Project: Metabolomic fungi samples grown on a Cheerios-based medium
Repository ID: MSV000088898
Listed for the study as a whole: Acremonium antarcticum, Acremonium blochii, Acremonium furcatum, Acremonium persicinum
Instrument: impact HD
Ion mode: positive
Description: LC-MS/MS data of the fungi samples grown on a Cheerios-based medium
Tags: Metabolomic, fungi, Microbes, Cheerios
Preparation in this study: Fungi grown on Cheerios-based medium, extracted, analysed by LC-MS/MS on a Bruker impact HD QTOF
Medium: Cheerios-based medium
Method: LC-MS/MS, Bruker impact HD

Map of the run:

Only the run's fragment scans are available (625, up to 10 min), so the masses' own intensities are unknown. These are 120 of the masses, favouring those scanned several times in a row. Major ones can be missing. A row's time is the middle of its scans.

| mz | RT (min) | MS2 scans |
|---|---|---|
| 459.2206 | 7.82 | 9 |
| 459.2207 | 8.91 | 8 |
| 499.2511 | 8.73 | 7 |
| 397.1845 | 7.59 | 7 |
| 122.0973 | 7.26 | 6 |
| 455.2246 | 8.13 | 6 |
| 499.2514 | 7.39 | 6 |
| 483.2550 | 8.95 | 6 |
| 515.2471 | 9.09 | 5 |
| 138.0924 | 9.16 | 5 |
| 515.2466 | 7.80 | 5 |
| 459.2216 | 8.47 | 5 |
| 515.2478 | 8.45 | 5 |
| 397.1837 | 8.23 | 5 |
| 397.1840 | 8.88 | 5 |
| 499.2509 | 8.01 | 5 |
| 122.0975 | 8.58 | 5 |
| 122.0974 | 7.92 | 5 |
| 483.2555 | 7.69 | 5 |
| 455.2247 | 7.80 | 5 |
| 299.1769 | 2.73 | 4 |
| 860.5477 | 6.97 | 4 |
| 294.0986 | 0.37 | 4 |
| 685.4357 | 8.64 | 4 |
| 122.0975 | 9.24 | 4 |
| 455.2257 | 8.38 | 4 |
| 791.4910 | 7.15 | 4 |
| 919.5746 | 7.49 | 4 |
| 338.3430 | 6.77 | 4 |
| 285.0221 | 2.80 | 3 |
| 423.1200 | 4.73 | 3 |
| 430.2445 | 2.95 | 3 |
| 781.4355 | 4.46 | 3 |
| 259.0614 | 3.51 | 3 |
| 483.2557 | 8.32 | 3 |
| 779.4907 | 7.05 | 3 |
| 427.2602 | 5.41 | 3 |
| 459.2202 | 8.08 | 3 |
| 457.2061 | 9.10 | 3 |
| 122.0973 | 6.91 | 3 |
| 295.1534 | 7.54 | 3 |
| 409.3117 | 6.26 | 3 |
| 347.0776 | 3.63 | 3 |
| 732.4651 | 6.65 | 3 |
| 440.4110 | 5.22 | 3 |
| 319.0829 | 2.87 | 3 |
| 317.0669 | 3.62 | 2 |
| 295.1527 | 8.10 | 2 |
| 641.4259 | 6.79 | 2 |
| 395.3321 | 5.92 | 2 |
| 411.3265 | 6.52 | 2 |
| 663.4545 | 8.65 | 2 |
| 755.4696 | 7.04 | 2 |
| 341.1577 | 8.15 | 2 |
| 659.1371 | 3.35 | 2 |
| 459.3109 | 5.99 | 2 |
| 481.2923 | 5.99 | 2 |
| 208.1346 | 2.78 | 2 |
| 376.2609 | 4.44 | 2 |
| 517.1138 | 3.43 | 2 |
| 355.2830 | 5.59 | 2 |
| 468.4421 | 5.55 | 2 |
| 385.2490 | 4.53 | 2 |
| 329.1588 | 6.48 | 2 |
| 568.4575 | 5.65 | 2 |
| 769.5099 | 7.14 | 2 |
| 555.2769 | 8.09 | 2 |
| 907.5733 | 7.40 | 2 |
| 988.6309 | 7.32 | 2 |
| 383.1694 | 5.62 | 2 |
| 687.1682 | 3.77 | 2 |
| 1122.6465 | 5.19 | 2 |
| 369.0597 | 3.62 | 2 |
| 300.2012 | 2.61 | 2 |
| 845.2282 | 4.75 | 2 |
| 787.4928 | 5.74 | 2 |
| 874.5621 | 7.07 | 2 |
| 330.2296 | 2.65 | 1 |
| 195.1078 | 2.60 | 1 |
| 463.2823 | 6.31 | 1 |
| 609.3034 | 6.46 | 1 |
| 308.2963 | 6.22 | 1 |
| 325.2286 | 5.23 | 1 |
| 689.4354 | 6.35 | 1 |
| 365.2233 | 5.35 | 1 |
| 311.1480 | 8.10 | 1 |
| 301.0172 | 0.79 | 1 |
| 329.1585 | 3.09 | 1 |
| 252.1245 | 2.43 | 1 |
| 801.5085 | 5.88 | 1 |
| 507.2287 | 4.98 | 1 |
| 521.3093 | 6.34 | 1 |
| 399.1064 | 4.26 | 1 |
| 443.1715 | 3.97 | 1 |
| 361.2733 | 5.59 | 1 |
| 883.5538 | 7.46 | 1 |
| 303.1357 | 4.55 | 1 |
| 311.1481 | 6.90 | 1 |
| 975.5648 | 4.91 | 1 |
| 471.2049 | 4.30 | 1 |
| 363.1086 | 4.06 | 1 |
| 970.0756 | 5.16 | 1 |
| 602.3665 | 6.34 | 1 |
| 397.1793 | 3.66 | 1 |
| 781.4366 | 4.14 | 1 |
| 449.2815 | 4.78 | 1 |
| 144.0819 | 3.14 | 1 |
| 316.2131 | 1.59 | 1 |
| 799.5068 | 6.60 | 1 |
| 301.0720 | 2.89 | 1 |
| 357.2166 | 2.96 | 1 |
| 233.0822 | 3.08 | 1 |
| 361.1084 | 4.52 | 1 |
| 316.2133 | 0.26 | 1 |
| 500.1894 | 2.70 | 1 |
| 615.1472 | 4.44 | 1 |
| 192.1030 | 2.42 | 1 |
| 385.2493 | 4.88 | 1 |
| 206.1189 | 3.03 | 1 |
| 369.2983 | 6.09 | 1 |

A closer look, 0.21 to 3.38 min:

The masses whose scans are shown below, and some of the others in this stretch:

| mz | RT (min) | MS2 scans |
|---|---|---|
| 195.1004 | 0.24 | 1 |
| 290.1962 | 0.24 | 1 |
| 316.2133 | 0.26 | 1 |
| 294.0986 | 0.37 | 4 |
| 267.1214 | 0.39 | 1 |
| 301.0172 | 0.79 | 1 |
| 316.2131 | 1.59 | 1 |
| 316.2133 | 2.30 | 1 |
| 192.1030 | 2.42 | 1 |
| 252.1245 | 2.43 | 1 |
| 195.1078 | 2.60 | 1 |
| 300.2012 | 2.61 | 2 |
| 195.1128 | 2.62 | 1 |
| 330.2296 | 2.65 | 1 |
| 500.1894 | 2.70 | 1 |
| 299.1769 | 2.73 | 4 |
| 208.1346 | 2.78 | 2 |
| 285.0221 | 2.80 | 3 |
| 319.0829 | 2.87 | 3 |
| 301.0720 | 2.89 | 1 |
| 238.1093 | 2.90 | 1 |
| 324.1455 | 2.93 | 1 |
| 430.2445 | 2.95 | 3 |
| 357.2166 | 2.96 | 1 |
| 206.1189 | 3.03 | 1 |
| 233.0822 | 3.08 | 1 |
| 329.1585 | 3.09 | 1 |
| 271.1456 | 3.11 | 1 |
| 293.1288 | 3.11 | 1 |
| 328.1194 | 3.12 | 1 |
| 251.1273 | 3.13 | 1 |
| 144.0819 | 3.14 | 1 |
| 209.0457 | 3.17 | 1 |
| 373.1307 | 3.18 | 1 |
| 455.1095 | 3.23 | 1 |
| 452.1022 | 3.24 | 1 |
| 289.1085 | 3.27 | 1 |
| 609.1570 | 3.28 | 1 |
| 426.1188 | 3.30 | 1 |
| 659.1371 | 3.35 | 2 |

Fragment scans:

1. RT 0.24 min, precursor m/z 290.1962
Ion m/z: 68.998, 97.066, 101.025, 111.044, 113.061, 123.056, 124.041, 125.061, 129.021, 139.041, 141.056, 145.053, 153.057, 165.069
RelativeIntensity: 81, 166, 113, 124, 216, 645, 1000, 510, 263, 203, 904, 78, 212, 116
Tentative composition C14H28NO5+. This spectrum alone may not be enough to confirm it. Confidence 0.52.
Peaks:
  68.998 C3HO2+
  97.066 C6H9O+
  101.025 C4H5O3+
  111.044 C6H7O2+
  113.061 C6H9O2+
  125.061 C7H9O2+
  139.041 C7H7O3+
  141.056 C7H9O3+

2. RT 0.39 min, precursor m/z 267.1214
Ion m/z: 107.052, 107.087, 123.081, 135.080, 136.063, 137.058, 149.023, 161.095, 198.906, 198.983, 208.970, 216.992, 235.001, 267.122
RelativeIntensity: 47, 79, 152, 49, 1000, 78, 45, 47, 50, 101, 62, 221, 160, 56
Tentative composition C10H15N6O3+. This scan alone may not settle the call. Confidence 0.71.
Peaks:
  136.063 C5H6N5+
  267.122 C10H15N6O3+ (precursor)
Chance of each structure for C10H14N6O3 [M+H]+:
  2-(aminomethyl)-5-(6-aminopurin-9-yl)oxolane-3,4-diol, NCC1OC(n2cnc3c(N)ncnc32)C(O)C1O (0.06)
  2'-Amino-2'-deoxyadenosine, Nc1ncnc2c1ncn2C1OC(CO)C(O)C1N (0.04)
  none of these (0.90)

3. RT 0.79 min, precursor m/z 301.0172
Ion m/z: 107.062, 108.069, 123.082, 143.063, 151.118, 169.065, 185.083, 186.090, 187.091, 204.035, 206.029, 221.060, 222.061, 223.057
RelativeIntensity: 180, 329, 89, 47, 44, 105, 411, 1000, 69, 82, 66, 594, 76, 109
Losses from the precursor: SO3 to 221.060. Candidate ion formulas, none certain: C10H10ClN4O3S+ 0.22. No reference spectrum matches.

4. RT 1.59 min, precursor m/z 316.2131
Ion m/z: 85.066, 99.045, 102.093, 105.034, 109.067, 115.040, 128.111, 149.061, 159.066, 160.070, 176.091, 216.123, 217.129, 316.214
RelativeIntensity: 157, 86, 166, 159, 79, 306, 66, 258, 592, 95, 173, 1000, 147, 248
[M+H]+ of C16H29NO5, probably COC(=O)CCC(=O)OCCN1C(C)(C)CC(O)CC1(C)C. Confidence 0.71. Likely class: Fatty Acyls.
Peaks:
  85.066 C5H9O+
  99.045 C5H7O2+
  102.093 C5H12NO+
  105.034 C7H5O+
  109.067 C7H9O+
  115.040 C5H7O3+ from *C(=O)CCC(=O)OC
  149.061 C9H9O2+
  159.066 C7H11O4+ from *CCOC(=O)CCC(=O)OC
  216.123 C10H18NO4+
  316.214 C16H30NO5+ (precursor)
Chance of each structure for C16H29NO5 [M+H]+:
  COC(=O)CCC(=O)OCCN1C(C)(C)CC(O)CC1(C)C (0.71)
  C=C(CC(=O)OC)OOCCN1C(C)(C)CC(O)CC1(C)C (0.03)
  none of these (0.26)

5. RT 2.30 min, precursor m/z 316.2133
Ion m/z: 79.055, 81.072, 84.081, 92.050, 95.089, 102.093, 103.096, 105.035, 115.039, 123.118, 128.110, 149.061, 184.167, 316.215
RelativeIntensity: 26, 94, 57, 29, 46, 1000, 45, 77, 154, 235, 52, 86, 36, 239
Ion C16H30NO5+, likely [M+H]+ of C16H29NO5; structure open. Confidence 0.89. Likely class: Fatty Acyls.
Peaks:
  81.072 C6H9+
  84.081 C5H10N+
  102.093 C5H12NO+
  105.035 C7H5O+
  115.039 C5H7O3+
  123.118 C9H15+
  149.061 C9H9O2+
  316.215 C16H30NO5+ (precursor)
Chance of each structure for C16H29NO5 [M+H]+:
  COC(=O)CCC(=O)OCCN1C(C)(C)CC(O)CC1(C)C (0.11)
  CC1(C)CC(OC(=O)CCCC(=O)O)CC(C)(C)N1CCO (in silico) (0.03)
  COC(=O)CCC(=O)OC1CC(C)(C)N(CCO)C(C)(C)C1 (in silico) (0.03)
  none of these (0.83)

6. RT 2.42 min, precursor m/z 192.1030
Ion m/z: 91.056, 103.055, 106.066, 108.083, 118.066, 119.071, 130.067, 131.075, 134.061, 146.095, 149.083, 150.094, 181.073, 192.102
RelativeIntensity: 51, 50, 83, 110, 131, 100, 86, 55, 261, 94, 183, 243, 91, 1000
The ion is C11H14NO2+.

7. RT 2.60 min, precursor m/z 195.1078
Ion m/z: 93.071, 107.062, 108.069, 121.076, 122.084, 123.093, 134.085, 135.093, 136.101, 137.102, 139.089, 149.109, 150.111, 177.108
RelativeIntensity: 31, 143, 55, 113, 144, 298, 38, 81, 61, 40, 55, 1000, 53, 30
Formula: undetermined. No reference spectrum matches.

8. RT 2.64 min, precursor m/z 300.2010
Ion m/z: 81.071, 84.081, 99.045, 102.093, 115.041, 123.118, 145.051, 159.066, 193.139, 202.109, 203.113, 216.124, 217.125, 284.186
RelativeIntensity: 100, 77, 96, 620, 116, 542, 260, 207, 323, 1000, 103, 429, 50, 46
Likely magnesium adduct ion: MgC12H31NO4Na+. Confidence 0.56.

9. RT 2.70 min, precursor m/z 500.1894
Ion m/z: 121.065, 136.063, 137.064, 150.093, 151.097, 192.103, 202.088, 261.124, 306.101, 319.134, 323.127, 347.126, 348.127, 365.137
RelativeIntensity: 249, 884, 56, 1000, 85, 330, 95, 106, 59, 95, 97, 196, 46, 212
Ion C22H26N7O7+, likely [M+H]+ of C22H25N7O7; structure open. Confidence 0.99.
Peaks:
  121.065 C8H9O+
  150.093 C9H12NO+
  192.103 C11H14NO2+
  202.088 C12H12NO2+
  261.124 C14H17N2O3+
Chance of each structure for C22H25N7O7 [M+H]+:
  COc1ccc(CC(NC(C)=O)C(=O)NC2C(C(=O)O)OC(n3cnc4c(N)ncnc43)C2O)cc1 (in silico) (0.18)
  none of these (0.82)

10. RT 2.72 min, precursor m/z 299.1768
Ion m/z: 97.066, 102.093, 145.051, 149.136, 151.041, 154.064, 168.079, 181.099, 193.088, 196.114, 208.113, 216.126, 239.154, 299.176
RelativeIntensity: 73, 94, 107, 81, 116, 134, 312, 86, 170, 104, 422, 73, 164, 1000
The ion is C18H23N2O2+.

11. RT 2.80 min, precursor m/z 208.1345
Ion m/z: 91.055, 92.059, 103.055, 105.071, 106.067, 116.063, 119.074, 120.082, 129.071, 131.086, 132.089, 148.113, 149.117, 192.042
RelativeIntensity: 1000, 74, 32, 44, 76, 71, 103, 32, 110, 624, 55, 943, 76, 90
The ion is C12H18NO2+. Confidence 1.00.
Peaks:
  91.055 C7H7+
  105.071 C8H9+
  119.074 C8H9N+•
  129.071 C10H9+
  131.086 C10H11+ loss of C2H7NO2
  148.113 C10H14N+ loss of C2H4O2

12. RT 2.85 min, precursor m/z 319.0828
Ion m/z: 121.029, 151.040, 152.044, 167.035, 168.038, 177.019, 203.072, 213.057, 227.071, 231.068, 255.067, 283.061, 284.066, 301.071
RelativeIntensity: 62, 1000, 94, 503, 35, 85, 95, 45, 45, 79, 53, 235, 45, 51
Ion C16H15O7+, likely [M+H]+ of C16H14O7; structure open. Confidence 0.99.
Peaks:
  121.029 C7H5O2+
  151.040 C8H7O3+
  167.035 C8H7O4+
  177.019 C9H5O4+
  203.072 C12H11O3+
  213.057 C13H9O3+
  227.071 C14H11O3+ loss of C2H4O4
  231.068 C13H11O4+ loss of C3H4O3
  255.067 C15H11O4+ loss of CH2O2 + H2O
  283.061 C16H11O5+ loss of 2 H2O
  301.071 C16H13O6+ loss of H2O
Chance of each structure for C16H14O7 [M+H]+:
  Octoketide 4b, Cc1cc(O)cc2c1C(=O)CC(O)(Cc1cc(=O)cc(O)o1)O2 (0.29)
  Cc1cc(O)cc(O)c1C(=O)Cc1cc(O)cc(O)c1C(=O)O (in silico) (0.07)
  none of these (0.64)

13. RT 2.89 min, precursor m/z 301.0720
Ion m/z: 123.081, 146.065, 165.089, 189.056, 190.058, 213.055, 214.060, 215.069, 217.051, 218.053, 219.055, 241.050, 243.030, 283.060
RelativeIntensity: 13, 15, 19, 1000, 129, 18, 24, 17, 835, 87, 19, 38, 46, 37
Elutes with scan 12, and together they fit one molecule, C16H14O7, as [M+H]+ there and [M+H-H2O]+ here. So this ion is probably C16H13O6+.
Peaks:
  189.056 C11H9O3+
  217.051 C12H9O4+ loss of C4H4O2
  243.030 C13H7O5+ loss of C3H6O

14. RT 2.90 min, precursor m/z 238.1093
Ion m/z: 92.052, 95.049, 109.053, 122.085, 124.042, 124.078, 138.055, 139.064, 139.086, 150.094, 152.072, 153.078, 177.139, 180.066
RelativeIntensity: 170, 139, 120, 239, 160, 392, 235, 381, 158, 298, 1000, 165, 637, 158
Ion C12H16NO4+, likely [M+H]+ of C12H15NO4; structure open. Confidence 0.83. Likely class: Carboxylic acids and derivatives. This scan alone may not settle the call.
Peaks:
  95.049 C6H7O+
  109.053 C6H7NO+•
  138.055 C7H8NO2+
  139.064 C7H9NO2+•
  150.094 C9H12NO+ loss of C3H4O3
  152.072 C8H10NO2+ loss of C4H6O2
  180.066 C9H10NO3+ loss of C3H6O

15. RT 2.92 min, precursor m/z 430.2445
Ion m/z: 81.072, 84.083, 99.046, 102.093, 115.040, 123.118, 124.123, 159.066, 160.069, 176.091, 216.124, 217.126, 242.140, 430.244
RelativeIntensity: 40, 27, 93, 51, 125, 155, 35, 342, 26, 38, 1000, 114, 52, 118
[M+H]+ of C21H35NO8, probably COC(=O)CCC(=O)OCCN1C(C)(C)CC(OC(=O)CCC(=O)OC)CC1(C)C. Confidence 0.78. Likely class: Carboxylic acids and derivatives.
Peaks:
  99.046 C5H7O2+
  102.093 C5H12NO+
  115.040 C5H7O3+ from *C(=O)CCC(=O)OC
  123.118 C9H15+
  159.066 C7H11O4+ from *CCOC(=O)CCC(=O)OC
  216.124 C10H18NO4+
  242.140 C12H20NO4+
  430.244 C21H36NO8+ (precursor)
Chance of each structure for C21H35NO8 [M+H]+:
  COC(=O)CCC(=O)OCCN1C(C)(C)CC(OC(=O)CCC(=O)OC)CC1(C)C (0.78)
  none of these (0.22)

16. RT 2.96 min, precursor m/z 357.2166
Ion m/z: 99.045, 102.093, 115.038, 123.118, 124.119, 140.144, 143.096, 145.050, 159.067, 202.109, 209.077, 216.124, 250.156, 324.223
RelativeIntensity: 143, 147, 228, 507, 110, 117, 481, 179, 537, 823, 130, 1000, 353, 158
Likely magnesium adduct ion: MgC17H34N2O2Cl+. Confidence 0.51.

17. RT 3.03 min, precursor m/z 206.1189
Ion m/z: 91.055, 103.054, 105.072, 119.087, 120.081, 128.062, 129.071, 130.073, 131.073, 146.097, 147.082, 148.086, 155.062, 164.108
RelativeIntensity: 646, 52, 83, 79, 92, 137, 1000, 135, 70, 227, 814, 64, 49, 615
[M+H]+ of C12H15NO2; best candidate, uncertain: N-(3-oxo-1-phenylbutan-2-yl)acetamide, CC(=O)NC(Cc1ccccc1)C(C)=O. Confidence 0.61. Likely class: Benzene and substituted derivatives.
Peaks:
  91.055 C7H7+
  103.054 C8H7+
  105.072 C8H9+
  119.087 C9H11+ loss of C3H5NO2
  120.081 C8H10N+ loss of C4H6O2
  128.062 C10H8+•
  129.071 C10H9+ loss of C2H7NO2
  146.097 C10H12N+ loss of C2H4O2
  147.082 C10H11O+ loss of C2H5NO
  164.108 C10H14NO+ loss of C2H2O
Chance of each structure for C12H15NO2 [M+H]+:
  N-(3-oxo-1-phenylbutan-2-yl)acetamide, CC(=O)NC(Cc1ccccc1)C(C)=O (0.61)
  none of these (0.39)

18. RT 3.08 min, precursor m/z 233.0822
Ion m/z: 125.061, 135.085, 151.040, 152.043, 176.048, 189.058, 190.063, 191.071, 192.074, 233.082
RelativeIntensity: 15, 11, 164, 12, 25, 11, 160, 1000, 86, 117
Ion C13H13O4+, likely [M+H]+ of C13H12O4; structure open. Confidence 1.00. Likely class: Benzopyrans.
Peaks:
  151.040 C8H7O3+ loss of C5H6O
  190.063 C11H10O3+•
  191.071 C11H11O3+ loss of C2H2O
  233.082 C13H13O4+ (precursor)
Chance of each structure for C13H12O4 [M+H]+:
  Aloesone, CC(=O)Cc1cc(=O)c2c(C)cc(O)cc2o1 (0.22)
  2-acetonyl-5-hydroxy-7-methyl chromone, CC(=O)Cc1cc(=O)c2c(O)cc(C)cc2o1 (0.06)
  none of these (0.72)

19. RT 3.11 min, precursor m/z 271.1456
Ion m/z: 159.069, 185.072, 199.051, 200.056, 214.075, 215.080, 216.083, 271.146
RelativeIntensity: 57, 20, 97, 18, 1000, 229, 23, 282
Quinolactacin A, C16H18N2O2, [M+H]+, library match (level 2). SMILES CCC(C)C1NC(=O)c2c1n(C)c1ccccc1c2=O. (Organoheterocyclic compounds / Quinolines and derivatives).
Peaks:
  185.072 C11H9N2O+ loss of C5H10O
  199.051 C11H7N2O2+ loss of C5H12
  214.075 C12H10N2O2+•
  271.146 C16H19N2O2+ (precursor)

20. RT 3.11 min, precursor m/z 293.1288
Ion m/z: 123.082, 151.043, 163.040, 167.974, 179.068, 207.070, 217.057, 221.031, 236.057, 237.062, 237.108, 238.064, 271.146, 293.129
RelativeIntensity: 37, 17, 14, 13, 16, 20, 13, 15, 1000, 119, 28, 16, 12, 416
Comes out with scan 19, and the two masses fit one molecule, C16H18N2O2, as [M+H]+ there and [M+Na]+ here. [M+Na]+ of C16H18N2O2, probably Quinolactacin A, CCC(C)C1N=C(O)c2c1n(C)c1ccccc1c2=O. Confidence 0.73.
Peaks:
  236.057 C12H9N2NaO2+•
  293.129 C16H18N2NaO2+ (precursor)
Chance of each structure for C16H18N2O2 [M+Na]+:
  Quinolactacin A, CCC(C)C1N=C(O)c2c1n(C)c1ccccc1c2=O (0.73)
  Quinolactacin E, CC(C)CC1NC(=O)c2c1n(C)c1ccccc1c2=O (0.04)
  none of these (0.23)

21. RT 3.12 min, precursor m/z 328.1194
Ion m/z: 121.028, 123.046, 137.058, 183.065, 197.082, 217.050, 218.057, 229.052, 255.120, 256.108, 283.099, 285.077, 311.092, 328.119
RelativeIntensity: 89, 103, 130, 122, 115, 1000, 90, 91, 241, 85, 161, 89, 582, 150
Tentative composition C18H18NO5+. Confidence 0.78.
Peaks:
  183.065 C9H11O4+
  197.082 C10H13O4+
  217.050 C12H9O4+
  229.052 C13H9O4+ loss of C5H9NO
  283.099 C17H15O4+ loss of CH3NO
  285.077 C16H13O5+ loss of C2H5N
  311.092 C18H15O5+ loss of NH3
  328.119 C18H18NO5+ (precursor)

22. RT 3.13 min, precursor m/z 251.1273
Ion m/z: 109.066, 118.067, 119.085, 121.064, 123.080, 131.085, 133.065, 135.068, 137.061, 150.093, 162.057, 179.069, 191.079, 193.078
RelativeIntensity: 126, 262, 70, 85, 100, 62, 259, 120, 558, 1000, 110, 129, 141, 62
Tentative composition C14H19O4+. This scan alone may not settle the call. Some main peaks are unassigned, so the spectrum may be mixed.

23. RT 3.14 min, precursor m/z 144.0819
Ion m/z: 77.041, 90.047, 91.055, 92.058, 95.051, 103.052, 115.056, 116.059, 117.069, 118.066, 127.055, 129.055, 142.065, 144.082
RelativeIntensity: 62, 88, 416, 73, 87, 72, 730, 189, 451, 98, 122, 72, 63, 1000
The ion is C10H10N+. Confidence 1.00. Likely class: Indoles and derivatives.
Peaks:
  90.047 C7H6+•
  91.055 C7H7+ loss of C3H3N
  115.056 C9H7+ loss of CH3N
  118.066 C8H8N+ loss of C2H2
  127.055 C10H7+ loss of NH3
  144.082 C10H10N+ (precursor)

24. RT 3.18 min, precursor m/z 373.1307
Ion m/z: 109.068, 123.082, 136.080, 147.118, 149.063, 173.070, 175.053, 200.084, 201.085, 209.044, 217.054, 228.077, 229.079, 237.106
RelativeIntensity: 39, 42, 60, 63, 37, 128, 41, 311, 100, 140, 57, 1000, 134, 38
[M+H]+ of C21H16N4O3; best candidate, uncertain: Alantrypinone, CC12NC(=O)C(CC13C(=O)Nc1ccccc13)n1c2nc2ccccc2c1=O. Confidence 0.57. Likely class: Pyridopyrimidines.
Peaks:
  200.084 C11H10N3O+
  228.077 C12H10N3O2+
Chance of each structure for C21H16N4O3 [M+H]+:
  Alantrypinone, CC12NC(=O)C(CC13C(=O)Nc1ccccc13)n1c2nc2ccccc2c1=O (0.57)
  none of these (0.43)

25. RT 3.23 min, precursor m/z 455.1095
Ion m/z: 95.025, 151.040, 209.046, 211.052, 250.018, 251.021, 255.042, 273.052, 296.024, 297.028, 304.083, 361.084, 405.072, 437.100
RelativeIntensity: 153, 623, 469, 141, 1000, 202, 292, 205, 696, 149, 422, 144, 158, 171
Losses from the precursor: H2O to 437.100. Candidate ion formulas, none certain: C14H23N4O11S+ 0.33. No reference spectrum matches.

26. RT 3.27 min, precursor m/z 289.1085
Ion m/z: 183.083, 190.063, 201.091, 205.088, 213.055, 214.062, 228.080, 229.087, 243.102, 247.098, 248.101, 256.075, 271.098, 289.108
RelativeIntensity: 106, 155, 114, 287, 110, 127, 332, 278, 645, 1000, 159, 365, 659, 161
Ion C16H17O5+, likely [M+H]+ of C16H16O5; structure open. Confidence 0.98.
Peaks:
  183.083 C13H11O+
  190.063 C11H10O3+•
  201.091 C13H13O2+ loss of C3H4O3
  205.088 C12H13O3+ loss of C4H4O2
  213.055 C13H9O3+ loss of C3H8O2
  228.080 C14H12O3+•
  229.087 C14H13O3+ loss of C2H4O2
  243.102 C15H15O3+ loss of CH2O2
  247.098 C14H15O4+ loss of C2H2O
  256.075 C15H12O4+•
  271.098 C16H15O4+ loss of H2O
  289.108 C16H17O5+ (precursor)

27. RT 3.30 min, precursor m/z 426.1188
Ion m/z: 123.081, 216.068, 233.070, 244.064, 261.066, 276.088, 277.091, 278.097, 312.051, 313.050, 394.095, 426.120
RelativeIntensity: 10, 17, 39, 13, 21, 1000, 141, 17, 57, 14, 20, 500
Candidate ion formulas, none certain: C22H20NO8+ 0.26. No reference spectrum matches.

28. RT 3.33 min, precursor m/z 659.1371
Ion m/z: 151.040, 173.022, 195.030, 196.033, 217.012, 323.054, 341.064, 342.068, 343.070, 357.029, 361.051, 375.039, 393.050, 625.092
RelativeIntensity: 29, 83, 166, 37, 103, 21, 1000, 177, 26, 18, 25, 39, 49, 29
Tentative composition C32H28NaO14+. Confidence 0.61.
Peaks:
  173.022 C8H6NaO3+
  195.030 C9H7O5+
  217.012 C9H6NaO5+
  393.050 C17H13O11+

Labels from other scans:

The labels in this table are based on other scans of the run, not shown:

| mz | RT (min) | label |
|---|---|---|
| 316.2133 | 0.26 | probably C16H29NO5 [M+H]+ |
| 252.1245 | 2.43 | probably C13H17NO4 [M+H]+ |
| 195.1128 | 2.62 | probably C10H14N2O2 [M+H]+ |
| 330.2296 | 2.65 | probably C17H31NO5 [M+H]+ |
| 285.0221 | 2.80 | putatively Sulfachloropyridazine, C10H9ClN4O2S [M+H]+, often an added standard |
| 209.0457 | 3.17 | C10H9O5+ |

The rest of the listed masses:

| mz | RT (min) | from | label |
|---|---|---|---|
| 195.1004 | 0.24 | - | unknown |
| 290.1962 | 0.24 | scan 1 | tentatively C14H28NO5+ |
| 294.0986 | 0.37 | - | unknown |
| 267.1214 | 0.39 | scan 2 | tentatively C10H15N6O3+ |
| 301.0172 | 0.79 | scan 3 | unknown |
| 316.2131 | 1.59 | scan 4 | likely COC(=O)CCC(=O)OCCN1C(C)(C)CC(O)CC1(C)C, C16H29NO5 [M+H]+, usually a lab contaminant |
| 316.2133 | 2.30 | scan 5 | probably C16H29NO5 [M+H]+ |
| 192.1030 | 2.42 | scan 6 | probably C11H14NO2+ |
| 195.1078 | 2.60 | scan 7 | unknown |
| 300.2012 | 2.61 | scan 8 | probably a magnesium adduct ion |
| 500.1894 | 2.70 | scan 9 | probably C22H25N7O7 [M+H]+ |
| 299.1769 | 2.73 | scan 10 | probably C18H23N2O2+ |
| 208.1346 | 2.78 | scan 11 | C12H18NO2+ |
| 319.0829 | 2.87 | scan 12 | probably C16H14O7 [M+H]+ |
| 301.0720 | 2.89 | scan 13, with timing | probably [M+H-H2O]+ of the molecule that gives 319.0829 (C16H14O7) |
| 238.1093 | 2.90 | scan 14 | probably C12H15NO4 [M+H]+ |
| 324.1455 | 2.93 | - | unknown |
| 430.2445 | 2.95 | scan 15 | likely COC(=O)CCC(=O)OCCN1C(C)(C)CC(OC(=O)CCC(=O)OC)CC1(C)C, C21H35NO8 [M+H]+, usually a lab contaminant |
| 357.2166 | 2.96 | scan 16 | probably a magnesium adduct ion |
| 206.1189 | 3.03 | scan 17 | tentatively N-(3-oxo-1-phenylbutan-2-yl)acetamide, C12H15NO2 [M+H]+ |
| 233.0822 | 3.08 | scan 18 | probably C13H12O4 [M+H]+ |
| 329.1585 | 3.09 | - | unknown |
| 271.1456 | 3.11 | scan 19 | putatively Quinolactacin A, C16H18N2O2 [M+H]+ |
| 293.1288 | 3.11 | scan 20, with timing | probably [M+Na]+ of the molecule that gives 271.1456 (putatively Quinolactacin A) |
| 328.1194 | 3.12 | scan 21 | tentatively C18H18NO5+ |
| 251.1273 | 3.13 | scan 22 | tentatively C14H19O4+ (the spectrum may be mixed) |
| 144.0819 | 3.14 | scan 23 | C10H10N+ |
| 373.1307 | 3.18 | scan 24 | tentatively Alantrypinone, C21H16N4O3 [M+H]+ |
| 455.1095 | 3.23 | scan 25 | unknown |
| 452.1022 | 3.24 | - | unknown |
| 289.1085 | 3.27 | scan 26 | probably C16H16O5 [M+H]+ |
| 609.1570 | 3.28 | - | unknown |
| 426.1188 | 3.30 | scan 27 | unknown |
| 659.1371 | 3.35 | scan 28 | tentatively C32H28NaO14+ |

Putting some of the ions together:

- At 2.87 min, 2 masses probably come from one molecule, C16H14O7: 319.0829 [M+H]+ and 301.0720 [M+H-H2O]+.
- At 3.11 min, 2 masses probably come from one molecule, putatively Quinolactacin A (C16H18N2O2): 271.1456 [M+H]+ and 293.1288 [M+Na]+.